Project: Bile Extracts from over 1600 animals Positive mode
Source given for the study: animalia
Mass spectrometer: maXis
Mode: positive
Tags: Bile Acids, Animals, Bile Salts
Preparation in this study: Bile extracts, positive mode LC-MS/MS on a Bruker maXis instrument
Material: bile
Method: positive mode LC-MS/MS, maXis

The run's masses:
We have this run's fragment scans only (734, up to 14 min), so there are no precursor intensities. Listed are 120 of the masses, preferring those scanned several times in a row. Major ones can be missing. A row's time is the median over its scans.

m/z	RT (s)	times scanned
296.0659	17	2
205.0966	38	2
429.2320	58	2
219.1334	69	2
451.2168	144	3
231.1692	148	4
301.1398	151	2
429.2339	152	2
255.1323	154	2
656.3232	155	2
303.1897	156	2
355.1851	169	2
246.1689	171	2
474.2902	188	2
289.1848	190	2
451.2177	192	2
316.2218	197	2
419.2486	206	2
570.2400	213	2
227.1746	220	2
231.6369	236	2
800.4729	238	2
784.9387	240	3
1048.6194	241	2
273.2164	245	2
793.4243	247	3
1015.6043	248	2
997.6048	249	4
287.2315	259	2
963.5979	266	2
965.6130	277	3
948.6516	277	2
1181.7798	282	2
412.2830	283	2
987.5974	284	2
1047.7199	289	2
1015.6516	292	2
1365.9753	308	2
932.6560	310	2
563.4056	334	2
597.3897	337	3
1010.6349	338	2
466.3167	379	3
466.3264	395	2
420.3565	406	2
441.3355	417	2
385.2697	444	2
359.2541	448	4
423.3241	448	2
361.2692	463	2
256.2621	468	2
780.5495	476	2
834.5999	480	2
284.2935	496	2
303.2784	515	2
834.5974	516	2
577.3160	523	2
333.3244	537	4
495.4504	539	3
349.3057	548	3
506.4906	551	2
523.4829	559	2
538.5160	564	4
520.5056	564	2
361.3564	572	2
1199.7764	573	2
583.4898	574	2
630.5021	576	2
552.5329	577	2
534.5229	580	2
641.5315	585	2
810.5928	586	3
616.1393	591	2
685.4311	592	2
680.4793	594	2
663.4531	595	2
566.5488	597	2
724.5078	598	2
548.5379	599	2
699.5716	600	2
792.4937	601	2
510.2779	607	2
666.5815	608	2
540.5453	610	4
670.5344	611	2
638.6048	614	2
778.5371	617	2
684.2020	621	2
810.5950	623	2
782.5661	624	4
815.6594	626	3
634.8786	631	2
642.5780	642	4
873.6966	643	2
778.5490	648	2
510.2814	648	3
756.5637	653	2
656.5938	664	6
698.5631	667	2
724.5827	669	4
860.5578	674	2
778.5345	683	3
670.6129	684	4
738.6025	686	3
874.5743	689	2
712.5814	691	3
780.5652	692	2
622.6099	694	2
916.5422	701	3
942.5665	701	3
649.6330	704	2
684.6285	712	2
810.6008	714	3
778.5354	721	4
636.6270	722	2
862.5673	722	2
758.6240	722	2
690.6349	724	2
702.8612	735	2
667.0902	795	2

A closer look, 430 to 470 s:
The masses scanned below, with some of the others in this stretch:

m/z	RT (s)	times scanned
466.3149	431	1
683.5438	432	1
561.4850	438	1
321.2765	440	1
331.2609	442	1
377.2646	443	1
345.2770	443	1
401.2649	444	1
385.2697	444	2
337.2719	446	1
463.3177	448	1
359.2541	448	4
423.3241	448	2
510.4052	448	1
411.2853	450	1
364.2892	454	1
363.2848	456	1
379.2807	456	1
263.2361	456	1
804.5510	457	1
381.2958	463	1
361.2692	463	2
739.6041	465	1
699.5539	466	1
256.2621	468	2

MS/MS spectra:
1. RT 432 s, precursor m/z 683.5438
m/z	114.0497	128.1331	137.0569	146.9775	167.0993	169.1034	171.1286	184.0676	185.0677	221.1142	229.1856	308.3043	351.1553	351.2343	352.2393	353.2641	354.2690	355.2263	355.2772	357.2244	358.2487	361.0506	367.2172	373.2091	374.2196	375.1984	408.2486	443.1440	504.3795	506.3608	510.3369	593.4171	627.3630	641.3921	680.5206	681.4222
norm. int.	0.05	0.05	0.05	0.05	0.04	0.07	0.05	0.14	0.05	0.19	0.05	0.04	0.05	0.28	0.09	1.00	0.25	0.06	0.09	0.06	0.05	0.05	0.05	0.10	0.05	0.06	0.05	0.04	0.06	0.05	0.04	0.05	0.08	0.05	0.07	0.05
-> Ion formula probably C38H76NaO8+. A better scan would help confirm this. Confidence 0.80.
Fragment ions:
  137.0569 C6H10NaO2+
  351.2343 C17H35O7+
  355.2772 C19H40NaO4+

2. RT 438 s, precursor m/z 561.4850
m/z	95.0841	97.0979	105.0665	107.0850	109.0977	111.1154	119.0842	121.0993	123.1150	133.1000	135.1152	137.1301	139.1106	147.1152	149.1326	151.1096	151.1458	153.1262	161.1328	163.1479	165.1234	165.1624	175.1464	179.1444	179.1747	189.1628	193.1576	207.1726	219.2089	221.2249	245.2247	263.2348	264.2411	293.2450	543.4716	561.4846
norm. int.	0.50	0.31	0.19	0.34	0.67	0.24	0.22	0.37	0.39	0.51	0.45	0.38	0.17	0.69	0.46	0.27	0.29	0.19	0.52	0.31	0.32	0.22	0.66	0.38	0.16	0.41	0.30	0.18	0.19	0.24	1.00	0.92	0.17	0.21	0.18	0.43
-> Composition C36H65O4+; not identified further. Confidence 1.00. Likely class: Fatty Acyls.
Fragment ions:
  95.0841 C7H11+
  107.0850 C8H11+
  111.1154 C8H15+
  119.0842 C9H11+
  121.0993 C9H13+
  123.1150 C9H15+
  133.1000 C10H13+
  135.1152 C10H15+
  137.1301 C10H17+
  139.1106 C9H15O+
  147.1152 C11H15+
  149.1326 C11H17+
  151.1096 C10H15O+
  151.1458 C11H19+
  153.1262 C10H17O+
  161.1328 C12H17+
  163.1479 C12H19+
  165.1624 C12H21+
  175.1464 C13H19+
  189.1628 C14H21+
  193.1576 C13H21O+
  207.1726 C14H23O+
  219.2089 C16H27+
  221.2249 C16H29+
  245.2247 C18H29+
  263.2348 C18H31O+
  293.2450 C19H33O2+
  543.4716 C36H63O3+
  561.4846 C36H65O4+ precursor

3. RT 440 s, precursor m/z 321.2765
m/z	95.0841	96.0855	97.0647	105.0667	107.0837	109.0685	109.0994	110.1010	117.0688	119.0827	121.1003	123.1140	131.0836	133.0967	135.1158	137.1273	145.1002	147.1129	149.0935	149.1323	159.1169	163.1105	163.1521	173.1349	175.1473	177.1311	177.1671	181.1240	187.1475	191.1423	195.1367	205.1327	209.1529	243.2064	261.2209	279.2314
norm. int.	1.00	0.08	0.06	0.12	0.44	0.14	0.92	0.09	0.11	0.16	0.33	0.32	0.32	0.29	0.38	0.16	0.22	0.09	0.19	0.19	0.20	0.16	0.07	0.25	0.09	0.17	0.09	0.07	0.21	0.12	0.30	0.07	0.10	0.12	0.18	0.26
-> A weak lead: FA 18:3 ester of isopropanol, C21H36O2, [M+H]+. Confidence 0.67.
Fragment ions:
  95.0841 C7H11+
  97.0647 C6H9O+
  107.0837 C8H11+
  109.0994 C8H13+
  117.0688 C9H9+
  121.1003 C9H13+
  131.0836 C10H11+
  135.1158 C10H15+
  145.1002 C11H13+
  149.1323 C11H17+
  159.1169 C12H15+
  163.1105 C11H15O+
  175.1473 C13H19+
  191.1423 C13H19O+
  195.1367 C12H19O2+
  209.1529 C13H21O2+
  261.2209 C18H29O+
  279.2314 C18H31O2+

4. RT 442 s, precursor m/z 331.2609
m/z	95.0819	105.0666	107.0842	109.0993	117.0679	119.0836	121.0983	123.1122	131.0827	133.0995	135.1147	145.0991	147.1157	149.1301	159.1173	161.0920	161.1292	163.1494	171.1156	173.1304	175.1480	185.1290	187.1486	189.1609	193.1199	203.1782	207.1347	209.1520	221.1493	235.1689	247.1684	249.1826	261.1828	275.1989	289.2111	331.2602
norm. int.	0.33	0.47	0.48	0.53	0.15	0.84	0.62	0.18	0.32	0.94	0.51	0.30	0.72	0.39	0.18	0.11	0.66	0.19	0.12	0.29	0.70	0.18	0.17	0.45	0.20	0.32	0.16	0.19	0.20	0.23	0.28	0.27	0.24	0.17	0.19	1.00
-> Composition C22H35O2+; not identified further. Confidence 1.00.
Fragment ions:
  107.0842 C8H11+
  109.0993 C8H13+
  117.0679 C9H9+
  119.0836 C9H11+
  133.0995 C10H13+
  135.1147 C10H15+
  145.0991 C11H13+
  147.1157 C11H15+
  149.1301 C11H17+
  159.1173 C12H15+
  171.1156 C13H15+
  173.1304 C13H17+
  175.1480 C13H19+
  187.1486 C14H19+
  189.1609 C14H21+
  193.1199 C12H17O2+
  203.1782 C15H23+
  207.1347 C13H19O2+
  209.1520 C13H21O2+
  235.1689 C15H23O2+
  247.1684 C16H23O2+
  249.1826 C16H25O2+
  261.1828 C17H25O2+
  275.1989 C18H27O2+
  331.2602 C22H35O2+ precursor

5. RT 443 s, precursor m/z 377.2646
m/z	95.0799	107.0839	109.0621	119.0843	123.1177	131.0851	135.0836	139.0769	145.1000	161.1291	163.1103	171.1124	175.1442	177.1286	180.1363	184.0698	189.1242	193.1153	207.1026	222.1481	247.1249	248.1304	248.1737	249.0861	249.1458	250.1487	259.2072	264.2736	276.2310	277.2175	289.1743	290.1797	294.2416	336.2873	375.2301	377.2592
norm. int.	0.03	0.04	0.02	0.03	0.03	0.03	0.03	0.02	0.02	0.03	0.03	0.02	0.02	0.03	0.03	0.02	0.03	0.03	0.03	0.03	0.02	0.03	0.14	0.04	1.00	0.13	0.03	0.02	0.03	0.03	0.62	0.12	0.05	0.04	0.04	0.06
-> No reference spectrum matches. Ranked ion formulas (unconfirmed): C18H37N2O6+, score 0.09.

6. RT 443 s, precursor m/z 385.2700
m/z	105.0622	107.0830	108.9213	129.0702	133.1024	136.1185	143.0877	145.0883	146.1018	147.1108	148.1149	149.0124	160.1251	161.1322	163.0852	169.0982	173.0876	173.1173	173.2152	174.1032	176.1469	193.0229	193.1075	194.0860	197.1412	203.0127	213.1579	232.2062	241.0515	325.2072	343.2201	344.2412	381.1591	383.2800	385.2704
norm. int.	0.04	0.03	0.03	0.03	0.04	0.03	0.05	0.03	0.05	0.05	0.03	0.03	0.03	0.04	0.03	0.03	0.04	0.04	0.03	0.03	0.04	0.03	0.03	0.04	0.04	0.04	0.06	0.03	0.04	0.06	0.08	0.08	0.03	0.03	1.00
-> Ion formula probably C23H38NaO3+. This ion alone may not settle the call.

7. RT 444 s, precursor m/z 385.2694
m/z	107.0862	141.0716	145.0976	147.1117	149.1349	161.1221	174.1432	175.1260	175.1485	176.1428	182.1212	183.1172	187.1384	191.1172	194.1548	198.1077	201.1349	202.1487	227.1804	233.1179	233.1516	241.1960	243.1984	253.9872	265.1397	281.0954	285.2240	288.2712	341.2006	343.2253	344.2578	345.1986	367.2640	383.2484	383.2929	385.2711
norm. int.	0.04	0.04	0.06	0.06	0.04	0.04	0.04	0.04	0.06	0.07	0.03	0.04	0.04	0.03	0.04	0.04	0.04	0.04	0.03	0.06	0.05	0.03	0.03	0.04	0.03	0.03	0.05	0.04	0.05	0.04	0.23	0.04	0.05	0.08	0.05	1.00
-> Ion formula probably C23H38NaO3+. This ion alone may not settle the call.

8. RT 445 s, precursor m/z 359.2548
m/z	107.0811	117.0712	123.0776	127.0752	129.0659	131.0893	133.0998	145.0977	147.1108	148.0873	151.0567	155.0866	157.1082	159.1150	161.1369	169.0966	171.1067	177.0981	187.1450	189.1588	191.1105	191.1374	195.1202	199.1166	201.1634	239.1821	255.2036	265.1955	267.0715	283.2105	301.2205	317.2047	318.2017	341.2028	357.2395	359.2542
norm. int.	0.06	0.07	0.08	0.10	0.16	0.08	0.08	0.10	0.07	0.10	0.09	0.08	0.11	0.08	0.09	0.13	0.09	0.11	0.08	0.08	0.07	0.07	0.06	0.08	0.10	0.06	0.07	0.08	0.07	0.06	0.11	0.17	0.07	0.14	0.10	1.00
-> Ion formula probably C21H36NaO3+. A better scan would help confirm this.

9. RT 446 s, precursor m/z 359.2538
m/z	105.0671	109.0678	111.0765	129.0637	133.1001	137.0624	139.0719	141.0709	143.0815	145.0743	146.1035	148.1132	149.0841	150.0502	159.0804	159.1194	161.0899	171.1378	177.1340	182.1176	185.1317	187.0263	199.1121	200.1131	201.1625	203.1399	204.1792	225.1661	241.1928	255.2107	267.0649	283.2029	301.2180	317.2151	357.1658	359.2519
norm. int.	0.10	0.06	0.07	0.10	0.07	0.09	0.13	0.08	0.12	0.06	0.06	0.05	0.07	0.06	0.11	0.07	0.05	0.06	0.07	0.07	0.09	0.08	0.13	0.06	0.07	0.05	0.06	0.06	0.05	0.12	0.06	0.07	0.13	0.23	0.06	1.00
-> Ion formula probably C21H36NaO3+. A better scan would help confirm this.

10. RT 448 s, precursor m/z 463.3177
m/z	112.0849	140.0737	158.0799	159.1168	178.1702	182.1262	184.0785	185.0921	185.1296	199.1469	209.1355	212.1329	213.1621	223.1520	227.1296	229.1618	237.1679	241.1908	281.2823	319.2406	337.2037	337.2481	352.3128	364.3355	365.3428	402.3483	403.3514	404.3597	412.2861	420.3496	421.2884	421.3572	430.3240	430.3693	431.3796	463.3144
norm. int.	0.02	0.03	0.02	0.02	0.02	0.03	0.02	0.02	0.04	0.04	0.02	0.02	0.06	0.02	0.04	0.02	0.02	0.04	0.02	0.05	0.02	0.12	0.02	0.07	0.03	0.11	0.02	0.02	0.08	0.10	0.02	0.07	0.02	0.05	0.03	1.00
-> Composition C29H44NaO3+; not identified further. This ion alone may not settle the call.

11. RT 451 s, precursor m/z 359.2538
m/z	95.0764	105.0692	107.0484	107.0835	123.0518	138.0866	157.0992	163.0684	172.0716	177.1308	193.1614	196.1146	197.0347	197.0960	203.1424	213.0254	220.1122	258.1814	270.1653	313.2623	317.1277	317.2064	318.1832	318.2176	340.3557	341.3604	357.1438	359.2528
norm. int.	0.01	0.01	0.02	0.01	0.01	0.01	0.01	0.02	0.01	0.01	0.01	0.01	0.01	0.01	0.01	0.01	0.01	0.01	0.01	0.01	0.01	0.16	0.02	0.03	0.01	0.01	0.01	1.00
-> Likely formula C21H36O3 ([M+Na]+, ion C21H36NaO3+). A better scan would help confirm this. Confidence 0.83.
Fragment ions:
  105.0692 C8H9+
  107.0484 C7H7O+
  203.1424 C14H19O+
  317.2064 C18H30NaO3+
  359.2528 C21H36NaO3+ precursor

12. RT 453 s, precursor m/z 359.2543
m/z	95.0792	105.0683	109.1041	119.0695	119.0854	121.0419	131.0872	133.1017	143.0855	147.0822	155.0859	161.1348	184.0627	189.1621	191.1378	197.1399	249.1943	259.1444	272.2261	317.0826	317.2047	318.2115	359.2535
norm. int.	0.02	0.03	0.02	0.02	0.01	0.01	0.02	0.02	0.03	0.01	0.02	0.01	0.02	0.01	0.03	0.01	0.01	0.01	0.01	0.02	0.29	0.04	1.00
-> Likely formula C21H36O3 ([M+Na]+, ion C21H36NaO3+). A better scan would help confirm this. Confidence 0.82.
Fragment ions:
  119.0695 C5H11O3+
  119.0854 C9H11+
  133.1017 C10H13+
  143.0855 C11H11+
  155.0859 C12H11+
  191.1378 C11H20NaO+
  317.2047 C18H30NaO3+
  359.2535 C21H36NaO3+ precursor

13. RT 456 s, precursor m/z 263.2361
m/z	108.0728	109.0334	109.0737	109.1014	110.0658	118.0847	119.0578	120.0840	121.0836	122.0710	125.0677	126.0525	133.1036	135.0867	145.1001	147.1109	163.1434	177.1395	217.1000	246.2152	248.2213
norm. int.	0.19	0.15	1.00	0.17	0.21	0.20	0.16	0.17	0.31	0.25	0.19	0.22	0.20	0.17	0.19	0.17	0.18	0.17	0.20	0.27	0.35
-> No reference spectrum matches. Formula: undetermined. Low-mass fragments fit 109.1014 C8H13+.

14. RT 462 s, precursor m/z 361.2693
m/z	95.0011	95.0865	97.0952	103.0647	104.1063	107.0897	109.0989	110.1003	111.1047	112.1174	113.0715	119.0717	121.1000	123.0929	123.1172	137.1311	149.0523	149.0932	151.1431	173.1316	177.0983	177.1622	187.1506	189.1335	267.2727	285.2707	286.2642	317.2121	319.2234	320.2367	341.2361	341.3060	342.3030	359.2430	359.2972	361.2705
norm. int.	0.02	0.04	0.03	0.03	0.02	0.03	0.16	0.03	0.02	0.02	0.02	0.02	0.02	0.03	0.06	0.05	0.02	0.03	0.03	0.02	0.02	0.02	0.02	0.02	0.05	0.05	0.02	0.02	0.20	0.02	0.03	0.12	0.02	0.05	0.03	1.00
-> Ion formula probably C23H37O3+. A better scan would help confirm this.

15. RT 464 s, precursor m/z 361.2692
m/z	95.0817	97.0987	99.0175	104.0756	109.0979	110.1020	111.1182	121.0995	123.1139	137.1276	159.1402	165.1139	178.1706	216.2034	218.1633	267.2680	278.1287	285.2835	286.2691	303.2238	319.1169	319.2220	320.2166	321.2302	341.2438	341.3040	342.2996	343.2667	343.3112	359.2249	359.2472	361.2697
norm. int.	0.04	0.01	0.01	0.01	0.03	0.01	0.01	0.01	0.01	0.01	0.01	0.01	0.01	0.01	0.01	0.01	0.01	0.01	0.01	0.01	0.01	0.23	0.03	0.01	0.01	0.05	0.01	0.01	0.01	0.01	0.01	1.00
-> Ion formula probably C23H37O3+. A better scan would help confirm this. Confidence 0.75.
Fragment ions:
  319.2220 C20H31O3+
  361.2697 C23H37O3+ precursor

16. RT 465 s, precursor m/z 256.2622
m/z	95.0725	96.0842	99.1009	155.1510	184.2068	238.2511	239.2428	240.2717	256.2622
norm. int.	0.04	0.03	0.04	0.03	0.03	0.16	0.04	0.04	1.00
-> Ion formula probably C16H34NO+.

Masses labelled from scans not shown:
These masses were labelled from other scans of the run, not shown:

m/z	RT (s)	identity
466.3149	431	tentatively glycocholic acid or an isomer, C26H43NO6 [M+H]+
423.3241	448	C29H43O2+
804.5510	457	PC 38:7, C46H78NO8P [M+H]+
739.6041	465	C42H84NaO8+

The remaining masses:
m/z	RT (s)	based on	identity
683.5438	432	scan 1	tentatively C38H76NaO8+
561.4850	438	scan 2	C36H65O4+
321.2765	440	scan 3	tentatively FA 18:3 ester of isopropanol, C21H36O2 [M+H]+
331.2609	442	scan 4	C22H35O2+
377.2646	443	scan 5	no label
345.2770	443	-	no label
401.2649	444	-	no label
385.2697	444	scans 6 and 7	tentatively C23H38NaO3+
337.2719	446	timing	probably [M+H]+ of the molecule that gives 359.2541 (C21H36O3)
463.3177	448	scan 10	probably C29H44NaO3+
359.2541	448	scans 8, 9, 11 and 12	probably C21H36O3 [M+Na]+
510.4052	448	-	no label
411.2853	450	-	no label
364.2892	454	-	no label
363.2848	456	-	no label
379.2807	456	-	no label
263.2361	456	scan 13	no label
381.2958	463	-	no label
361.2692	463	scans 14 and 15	tentatively C23H37O3+
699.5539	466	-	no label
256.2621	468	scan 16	tentatively C16H34NO+

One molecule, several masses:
- At 448 s, 2 masses probably come from one molecule, C21H36O3: 359.2541 [M+Na]+ and 337.2719 [M+H]+.